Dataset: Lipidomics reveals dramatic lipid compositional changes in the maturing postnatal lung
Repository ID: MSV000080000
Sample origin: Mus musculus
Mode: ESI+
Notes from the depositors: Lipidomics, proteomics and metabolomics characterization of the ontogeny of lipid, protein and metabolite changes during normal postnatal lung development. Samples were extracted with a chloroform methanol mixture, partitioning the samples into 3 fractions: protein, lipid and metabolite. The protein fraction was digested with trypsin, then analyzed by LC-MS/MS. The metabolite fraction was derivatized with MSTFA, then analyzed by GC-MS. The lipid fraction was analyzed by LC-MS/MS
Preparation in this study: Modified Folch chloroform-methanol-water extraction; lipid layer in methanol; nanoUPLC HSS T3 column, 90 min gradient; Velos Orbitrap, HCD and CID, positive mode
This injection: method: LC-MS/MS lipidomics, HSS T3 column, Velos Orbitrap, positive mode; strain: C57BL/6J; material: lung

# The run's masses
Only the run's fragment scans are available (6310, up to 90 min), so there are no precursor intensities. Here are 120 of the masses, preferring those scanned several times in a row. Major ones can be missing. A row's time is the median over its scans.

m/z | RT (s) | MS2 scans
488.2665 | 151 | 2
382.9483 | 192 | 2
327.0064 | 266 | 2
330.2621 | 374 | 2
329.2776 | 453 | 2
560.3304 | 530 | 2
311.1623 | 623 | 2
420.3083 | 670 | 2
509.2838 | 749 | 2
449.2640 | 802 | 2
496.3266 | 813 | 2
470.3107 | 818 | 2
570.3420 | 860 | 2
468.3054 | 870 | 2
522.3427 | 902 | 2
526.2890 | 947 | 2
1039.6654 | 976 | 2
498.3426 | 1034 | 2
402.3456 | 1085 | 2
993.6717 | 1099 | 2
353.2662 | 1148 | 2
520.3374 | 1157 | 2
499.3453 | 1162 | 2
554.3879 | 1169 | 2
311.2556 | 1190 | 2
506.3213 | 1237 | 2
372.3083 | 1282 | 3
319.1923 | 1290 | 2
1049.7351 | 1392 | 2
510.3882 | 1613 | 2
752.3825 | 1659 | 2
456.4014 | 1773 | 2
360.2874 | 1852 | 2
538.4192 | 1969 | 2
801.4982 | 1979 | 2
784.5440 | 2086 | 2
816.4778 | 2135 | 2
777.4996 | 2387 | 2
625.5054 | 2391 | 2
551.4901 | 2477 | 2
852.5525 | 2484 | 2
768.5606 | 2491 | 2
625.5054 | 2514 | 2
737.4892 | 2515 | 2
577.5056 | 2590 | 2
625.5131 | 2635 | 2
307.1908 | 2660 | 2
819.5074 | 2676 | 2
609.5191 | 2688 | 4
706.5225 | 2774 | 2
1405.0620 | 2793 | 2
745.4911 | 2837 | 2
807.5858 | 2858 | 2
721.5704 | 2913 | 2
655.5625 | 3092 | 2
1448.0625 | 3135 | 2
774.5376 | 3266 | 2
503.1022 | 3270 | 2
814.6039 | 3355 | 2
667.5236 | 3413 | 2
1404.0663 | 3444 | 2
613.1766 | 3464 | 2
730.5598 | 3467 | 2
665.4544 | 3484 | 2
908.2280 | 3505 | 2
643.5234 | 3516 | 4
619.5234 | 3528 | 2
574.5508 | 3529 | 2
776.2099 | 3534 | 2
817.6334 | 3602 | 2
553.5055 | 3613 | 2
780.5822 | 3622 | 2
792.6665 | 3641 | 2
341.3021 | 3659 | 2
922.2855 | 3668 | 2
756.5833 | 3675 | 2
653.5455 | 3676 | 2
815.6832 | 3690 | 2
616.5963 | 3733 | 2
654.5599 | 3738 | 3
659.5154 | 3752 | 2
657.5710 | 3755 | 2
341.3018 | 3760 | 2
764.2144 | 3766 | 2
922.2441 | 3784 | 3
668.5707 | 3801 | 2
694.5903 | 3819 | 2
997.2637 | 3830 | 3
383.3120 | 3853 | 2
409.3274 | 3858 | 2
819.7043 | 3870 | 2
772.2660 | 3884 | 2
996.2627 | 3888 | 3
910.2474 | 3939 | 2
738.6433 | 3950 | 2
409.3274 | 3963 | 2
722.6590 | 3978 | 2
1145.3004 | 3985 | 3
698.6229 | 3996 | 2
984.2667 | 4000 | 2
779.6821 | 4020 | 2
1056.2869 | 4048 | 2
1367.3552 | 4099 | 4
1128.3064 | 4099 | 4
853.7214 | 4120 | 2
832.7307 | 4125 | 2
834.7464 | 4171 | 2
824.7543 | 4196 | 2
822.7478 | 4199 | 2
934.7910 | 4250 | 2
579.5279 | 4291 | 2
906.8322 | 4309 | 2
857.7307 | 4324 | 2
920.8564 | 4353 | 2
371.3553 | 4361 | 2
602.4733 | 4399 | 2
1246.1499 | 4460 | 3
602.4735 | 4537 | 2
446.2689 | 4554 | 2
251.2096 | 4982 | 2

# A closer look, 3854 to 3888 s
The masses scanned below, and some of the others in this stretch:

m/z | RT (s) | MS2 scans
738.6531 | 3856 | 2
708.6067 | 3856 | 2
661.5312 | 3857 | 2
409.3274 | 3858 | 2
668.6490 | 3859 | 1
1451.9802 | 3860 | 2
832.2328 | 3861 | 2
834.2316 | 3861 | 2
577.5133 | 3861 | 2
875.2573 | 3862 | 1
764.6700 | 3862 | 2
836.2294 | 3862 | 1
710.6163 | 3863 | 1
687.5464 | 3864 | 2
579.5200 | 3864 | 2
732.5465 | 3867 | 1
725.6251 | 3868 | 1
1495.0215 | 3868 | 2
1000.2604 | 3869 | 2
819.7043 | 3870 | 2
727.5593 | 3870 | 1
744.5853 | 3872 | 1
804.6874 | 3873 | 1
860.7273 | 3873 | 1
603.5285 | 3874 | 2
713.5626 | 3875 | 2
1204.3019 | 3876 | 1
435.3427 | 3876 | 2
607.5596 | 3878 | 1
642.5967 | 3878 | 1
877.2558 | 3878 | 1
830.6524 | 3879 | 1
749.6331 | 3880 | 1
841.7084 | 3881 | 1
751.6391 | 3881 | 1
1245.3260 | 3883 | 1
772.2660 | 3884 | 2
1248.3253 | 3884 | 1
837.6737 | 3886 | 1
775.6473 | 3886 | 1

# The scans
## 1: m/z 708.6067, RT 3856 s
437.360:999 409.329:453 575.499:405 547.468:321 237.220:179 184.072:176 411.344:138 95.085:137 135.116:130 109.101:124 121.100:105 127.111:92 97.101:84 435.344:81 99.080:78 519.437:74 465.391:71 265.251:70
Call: Level 3: TG 40:2 | C43H78O6 | [M+NH4]+.
Peaks: 575.499: C37H67O4+ | 547.468: C35H63O4+ | 519.437: C33H59O4+ | 465.391: C29H53O4+ | 437.360: C27H49O4+ | 435.344: C27H47O4+ | 411.344: C25H47O4+ | 409.329: C25H45O4+ | 265.251: C18H33O+ | 237.220: C16H29O+ | 135.116: C10H15+ | 127.111: C8H15O+ | 121.100: C9H13+ | 109.101: C8H13+ | 99.080: C6H11O+ | 97.101: C7H13+ | 95.085: C7H11+

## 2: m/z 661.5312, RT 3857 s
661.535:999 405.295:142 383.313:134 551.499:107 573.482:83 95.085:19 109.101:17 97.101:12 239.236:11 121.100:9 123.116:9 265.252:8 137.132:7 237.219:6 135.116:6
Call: C39H74NaO6+; most likely C39H74O6 as [M+Na]+. No structure assigned. Estimated probability 0.98. Class: Glycerolipids.
Peaks: 661.535: C39H74NaO6+ precursor | 405.295: C23H42NaO4+ | 383.313: C23H43O4+ | 265.252: C18H33O+ | 239.236: C16H31O+ | 237.219: C16H29O+ | 137.132: C10H17+ | 123.116: C9H15+ | 121.100: C9H13+ | 109.101: C8H13+ | 97.101: C7H13+ | 95.085: C7H11+

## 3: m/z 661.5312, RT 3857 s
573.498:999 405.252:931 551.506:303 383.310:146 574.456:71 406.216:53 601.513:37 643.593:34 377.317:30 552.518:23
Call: Composition C39H74NaO6+; not identified further. A better scan would help confirm this.

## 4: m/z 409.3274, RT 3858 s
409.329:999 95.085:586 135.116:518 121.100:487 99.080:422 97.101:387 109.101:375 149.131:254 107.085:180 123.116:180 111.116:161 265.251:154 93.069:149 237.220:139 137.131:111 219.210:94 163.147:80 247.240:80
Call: Composition C25H45O4+; not identified further. Estimated probability 1.00.
Peaks: 409.329: C25H45O4+ precursor | 265.251: C18H33O+ | 247.240: C18H31+ | 237.220: C16H29O+ | 219.210: C16H27+ | 163.147: C12H19+ | 149.131: C11H17+ | 137.131: C10H17+ | 135.116: C10H15+ | 123.116: C9H15+ | 121.100: C9H13+ | 111.116: C8H15+ | 109.101: C8H13+ | 107.085: C8H11+ | 99.080: C6H11O+ | 97.101: C7H13+ | 95.085: C7H11+ | 93.069: C7H9+

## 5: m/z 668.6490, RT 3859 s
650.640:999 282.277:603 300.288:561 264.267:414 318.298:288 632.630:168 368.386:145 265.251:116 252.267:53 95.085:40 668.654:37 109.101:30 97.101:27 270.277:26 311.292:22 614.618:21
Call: C42H86NO4+; most likely C42H85NO4 as [M+H]+. No structure assigned. Estimated probability 0.97. Class: Sphingolipids.
Peaks: 668.654: C42H86NO4+ precursor | 650.640: C42H84NO3+ loss of H2O | 632.630: C42H82NO2+ loss of 2 H2O | 368.386: C24H50NO+ | 318.298: C18H40NO3+ | 300.288: C18H38NO2+ | 282.277: C18H36NO+ | 265.251: C18H33O+ | 264.267: C18H34N+ | 252.267: C17H34N+ | 95.085: C7H11+

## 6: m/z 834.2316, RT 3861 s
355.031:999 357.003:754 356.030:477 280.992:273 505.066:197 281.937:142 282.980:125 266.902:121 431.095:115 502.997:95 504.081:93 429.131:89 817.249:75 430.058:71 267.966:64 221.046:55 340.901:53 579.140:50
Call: Reads as siloxane background ion. A better scan would help confirm this. Estimated probability 0.93.

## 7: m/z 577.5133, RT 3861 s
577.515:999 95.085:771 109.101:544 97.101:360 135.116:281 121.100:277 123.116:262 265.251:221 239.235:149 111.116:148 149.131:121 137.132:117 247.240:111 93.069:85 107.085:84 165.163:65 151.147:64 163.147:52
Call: Composition C37H69O4+; not identified further. Estimated probability 1.00. Class: Glycerolipids.
Peaks: 577.515: C37H69O4+ precursor | 265.251: C18H33O+ | 247.240: C18H31+ | 239.235: C16H31O+ | 165.163: C12H21+ | 163.147: C12H19+ | 151.147: C11H19+ | 149.131: C11H17+ | 137.132: C10H17+ | 135.116: C10H15+ | 123.116: C9H15+ | 121.100: C9H13+ | 111.116: C8H15+ | 109.101: C8H13+ | 107.085: C8H11+ | 97.101: C7H13+ | 95.085: C7H11+ | 93.069: C7H9+

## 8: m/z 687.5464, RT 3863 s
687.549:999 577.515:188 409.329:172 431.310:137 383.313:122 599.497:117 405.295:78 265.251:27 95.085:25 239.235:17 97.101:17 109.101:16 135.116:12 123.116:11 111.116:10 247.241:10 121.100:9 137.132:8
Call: C41H76NaO6+; most likely C41H76O6 as [M+Na]+. No structure assigned. Estimated probability 1.00. Class: Glycerolipids.
Peaks: 687.549: C41H76NaO6+ precursor | 599.497: C37H68NaO4+ loss of C4H8O2 | 431.310: C25H44NaO4+ | 405.295: C23H42NaO4+ | 265.251: C18H33O+ | 247.241: C18H31+ | 239.235: C16H31O+ | 137.132: C10H17+ | 135.116: C10H15+ | 123.116: C9H15+ | 121.100: C9H13+ | 111.116: C8H15+ | 109.101: C8H13+ | 97.101: C7H13+ | 95.085: C7H11+

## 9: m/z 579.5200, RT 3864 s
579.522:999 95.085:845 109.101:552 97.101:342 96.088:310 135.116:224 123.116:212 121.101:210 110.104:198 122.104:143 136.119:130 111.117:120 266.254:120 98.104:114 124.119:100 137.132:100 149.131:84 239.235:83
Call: Fragments with one fitting formula: 149.131 C11H17+, 137.132 C10H17+, 135.116 C10H15+, 123.116 C9H15+, 121.101 C9H13+, 111.117 C8H15+, 109.101 C8H13+, 97.101 C7H13+, 95.085 C7H11+. Formula candidates: C39H67N2O+, score 0.10. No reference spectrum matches.

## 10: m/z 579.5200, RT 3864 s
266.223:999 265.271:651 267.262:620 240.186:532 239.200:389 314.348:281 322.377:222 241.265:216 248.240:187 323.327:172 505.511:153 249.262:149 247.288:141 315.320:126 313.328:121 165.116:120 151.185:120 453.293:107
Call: Ion formula probably C37H69O4+. The selected precursor is its M+2 isotope peak.

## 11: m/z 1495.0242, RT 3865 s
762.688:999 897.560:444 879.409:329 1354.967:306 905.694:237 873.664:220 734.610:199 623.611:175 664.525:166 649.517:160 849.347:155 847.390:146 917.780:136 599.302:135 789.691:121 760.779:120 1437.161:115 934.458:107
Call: Ion formula probably C83H150NO17P2+. Much of the strong signal is not assigned to this ion.

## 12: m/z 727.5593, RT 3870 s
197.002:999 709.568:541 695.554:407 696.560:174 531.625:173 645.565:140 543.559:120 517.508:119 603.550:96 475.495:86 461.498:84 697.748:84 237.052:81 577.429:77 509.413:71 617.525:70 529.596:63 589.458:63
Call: Ion formula probably C42H80O7P+. Another ion of the same compound would help confirm this. Much of the strong signal is not assigned to this ion.

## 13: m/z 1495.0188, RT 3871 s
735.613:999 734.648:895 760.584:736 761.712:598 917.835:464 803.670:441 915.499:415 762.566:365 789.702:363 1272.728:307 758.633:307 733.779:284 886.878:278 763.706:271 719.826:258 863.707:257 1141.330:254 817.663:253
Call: Ion formula probably C83H150NO17P2+. A better scan would help confirm this. Much of the strong signal is not assigned to this ion.

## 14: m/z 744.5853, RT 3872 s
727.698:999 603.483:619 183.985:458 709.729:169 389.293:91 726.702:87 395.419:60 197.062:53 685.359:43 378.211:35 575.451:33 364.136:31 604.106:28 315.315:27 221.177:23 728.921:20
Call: Ion formula probably C42H83NO7P+. A better scan would help confirm this. Much of the strong signal is not assigned to this ion.

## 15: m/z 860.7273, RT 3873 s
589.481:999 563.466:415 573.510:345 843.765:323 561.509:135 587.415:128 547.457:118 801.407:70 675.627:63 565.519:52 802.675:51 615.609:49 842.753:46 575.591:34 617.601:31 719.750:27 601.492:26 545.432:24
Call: Ion formula probably C53H98NO7+. Estimated probability 0.58.
Peaks: 675.627: C44H83O4+ | 589.481: C37H65O5+ | 573.510: C37H67NO3+• | 563.466: C35H63O5+ | 547.457: C34H61NO4+•

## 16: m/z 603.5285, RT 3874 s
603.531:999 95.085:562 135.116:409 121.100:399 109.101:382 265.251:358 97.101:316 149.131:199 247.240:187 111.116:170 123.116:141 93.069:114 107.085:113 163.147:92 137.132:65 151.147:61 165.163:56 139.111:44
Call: Composition C39H71O4+; not identified further. Estimated probability 1.00. Class: Glycerolipids.
Peaks: 603.531: C39H71O4+ precursor | 265.251: C18H33O+ | 247.240: C18H31+ | 165.163: C12H21+ | 163.147: C12H19+ | 151.147: C11H19+ | 149.131: C11H17+ | 139.111: C9H15O+ | 137.132: C10H17+ | 135.116: C10H15+ | 123.116: C9H15+ | 121.100: C9H13+ | 111.116: C8H15+ | 109.101: C8H13+ | 107.085: C8H11+ | 97.101: C7H13+ | 95.085: C7H11+ | 93.069: C7H9+

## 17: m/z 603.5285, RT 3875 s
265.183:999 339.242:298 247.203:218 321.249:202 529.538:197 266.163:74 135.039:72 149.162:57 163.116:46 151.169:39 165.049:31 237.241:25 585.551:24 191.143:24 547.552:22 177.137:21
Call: Composition C39H71O4+; not identified further. A better scan would help confirm this. Much of the strong signal is not assigned to this ion.

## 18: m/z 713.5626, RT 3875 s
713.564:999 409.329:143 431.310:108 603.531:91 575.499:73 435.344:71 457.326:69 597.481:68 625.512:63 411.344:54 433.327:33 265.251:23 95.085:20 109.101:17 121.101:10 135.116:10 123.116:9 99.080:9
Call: Ion formula probably C43H78NaO6+.
Peaks: 713.564: C43H78NaO6+ precursor | 625.512: C39H70NaO4+ loss of C4H8O2 | 597.481: C37H66NaO4+ | 457.326: C27H46NaO4+ | 431.310: C25H44NaO4+ | 265.251: C18H33O+ | 135.116: C10H15+ | 123.116: C9H15+ | 121.101: C9H13+ | 109.101: C8H13+ | 99.080: C6H11O+ | 95.085: C7H11+

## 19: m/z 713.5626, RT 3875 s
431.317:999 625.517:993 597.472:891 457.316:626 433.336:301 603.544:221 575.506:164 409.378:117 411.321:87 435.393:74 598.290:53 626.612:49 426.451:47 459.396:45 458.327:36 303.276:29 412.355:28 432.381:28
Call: Composition C43H78NaO6+; not identified further. A better scan would help confirm this.

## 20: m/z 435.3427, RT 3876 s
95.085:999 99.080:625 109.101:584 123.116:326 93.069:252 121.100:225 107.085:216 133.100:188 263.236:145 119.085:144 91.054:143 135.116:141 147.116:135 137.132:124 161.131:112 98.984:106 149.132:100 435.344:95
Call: C27H47O4+; most likely C27H48O5 as [M+H-H2O]+. No structure assigned. Estimated probability 0.89.
Peaks: 435.344: C27H47O4+ precursor | 263.236: C18H31O+ | 161.131: C12H17+ | 149.132: C11H17+ | 147.116: C11H15+ | 137.132: C10H17+ | 135.116: C10H15+ | 133.100: C10H13+ | 123.116: C9H15+ | 121.100: C9H13+ | 119.085: C9H11+ | 109.101: C8H13+ | 107.085: C8H11+ | 99.080: C6H11O+ | 95.085: C7H11+ | 93.069: C7H9+ | 91.054: C7H7+

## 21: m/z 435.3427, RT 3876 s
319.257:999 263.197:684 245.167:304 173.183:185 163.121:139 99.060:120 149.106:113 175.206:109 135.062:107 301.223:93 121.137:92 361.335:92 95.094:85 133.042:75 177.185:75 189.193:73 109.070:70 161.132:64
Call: Composition C27H47O4+; not identified further. A better scan would help confirm this. Much of the strong signal is not assigned to this ion.

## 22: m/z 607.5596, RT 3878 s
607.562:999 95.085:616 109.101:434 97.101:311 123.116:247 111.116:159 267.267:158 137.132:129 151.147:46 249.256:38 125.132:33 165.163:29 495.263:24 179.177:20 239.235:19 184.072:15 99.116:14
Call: Composition C39H75O4+; not identified further. Estimated probability 1.00. Class: Glycerolipids.
Peaks: 607.562: C39H75O4+ precursor | 267.267: C18H35O+ | 249.256: C18H33+ | 165.163: C12H21+ | 151.147: C11H19+ | 137.132: C10H17+ | 125.132: C9H17+ | 123.116: C9H15+ | 111.116: C8H15+ | 109.101: C8H13+ | 97.101: C7H13+ | 95.085: C7H11+

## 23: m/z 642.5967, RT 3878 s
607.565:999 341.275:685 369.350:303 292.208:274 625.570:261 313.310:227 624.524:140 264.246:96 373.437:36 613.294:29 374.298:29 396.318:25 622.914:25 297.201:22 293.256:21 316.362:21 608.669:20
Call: C39H80NO5+; most likely C39H76O5 as [M+NH4]+. No structure assigned.

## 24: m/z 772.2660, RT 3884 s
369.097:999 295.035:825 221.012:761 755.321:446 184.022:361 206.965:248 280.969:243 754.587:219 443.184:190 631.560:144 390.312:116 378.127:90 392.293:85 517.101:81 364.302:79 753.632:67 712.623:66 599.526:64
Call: Reads as siloxane background ion. A better scan would help confirm this. Estimated probability 0.93.

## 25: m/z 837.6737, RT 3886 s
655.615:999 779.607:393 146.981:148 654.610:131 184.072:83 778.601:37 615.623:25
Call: Composition C47H95N2NaO6P+; not identified further. Estimated probability 0.96.
Peaks: 146.981: C2H5NaO4P+

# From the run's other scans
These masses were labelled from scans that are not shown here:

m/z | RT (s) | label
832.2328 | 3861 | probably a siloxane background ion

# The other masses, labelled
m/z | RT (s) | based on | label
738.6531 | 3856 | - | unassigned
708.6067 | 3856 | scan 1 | TG 40:2, C43H78O6 [M+NH4]+
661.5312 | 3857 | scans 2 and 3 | probably C39H74O6 [M+Na]+
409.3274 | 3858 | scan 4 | C25H45O4+
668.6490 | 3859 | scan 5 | probably C42H85NO4 [M+H]+
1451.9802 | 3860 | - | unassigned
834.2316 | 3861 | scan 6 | probably a siloxane background ion
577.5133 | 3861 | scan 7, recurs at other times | C37H69O4+ (perhaps background, or a peak's tail)
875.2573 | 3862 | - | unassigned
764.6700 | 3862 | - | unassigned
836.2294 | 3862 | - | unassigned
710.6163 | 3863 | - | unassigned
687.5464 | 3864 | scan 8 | probably C41H76O6 [M+Na]+
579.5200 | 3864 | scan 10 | perhaps an isotope peak of C37H69O4+
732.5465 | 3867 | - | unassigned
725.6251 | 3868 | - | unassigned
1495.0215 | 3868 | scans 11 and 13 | tentatively C83H150NO17P2+ (the spectrum may be mixed)
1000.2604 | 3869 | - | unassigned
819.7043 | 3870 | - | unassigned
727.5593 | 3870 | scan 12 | tentatively C42H80O7P+ (the spectrum may be mixed)
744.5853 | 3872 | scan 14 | tentatively C42H83NO7P+ (the spectrum may be mixed)
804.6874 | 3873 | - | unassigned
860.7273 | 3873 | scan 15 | tentatively C53H98NO7+
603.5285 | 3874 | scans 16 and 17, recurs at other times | C39H71O4+ (perhaps background, or a peak's tail)
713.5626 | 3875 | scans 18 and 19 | tentatively C43H78NaO6+
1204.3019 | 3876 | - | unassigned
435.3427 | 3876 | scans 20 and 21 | probably C27H48O5 [M+H-H2O]+
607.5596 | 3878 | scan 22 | C39H75O4+
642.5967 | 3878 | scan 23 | probably C39H76O5 [M+NH4]+
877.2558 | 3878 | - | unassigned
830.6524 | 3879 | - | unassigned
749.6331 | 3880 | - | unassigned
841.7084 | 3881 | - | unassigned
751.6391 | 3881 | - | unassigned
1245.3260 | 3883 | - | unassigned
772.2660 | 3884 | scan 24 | probably a siloxane background ion
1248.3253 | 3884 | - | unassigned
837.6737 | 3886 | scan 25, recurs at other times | C47H95N2NaO6P+ (perhaps background, or a peak's tail)
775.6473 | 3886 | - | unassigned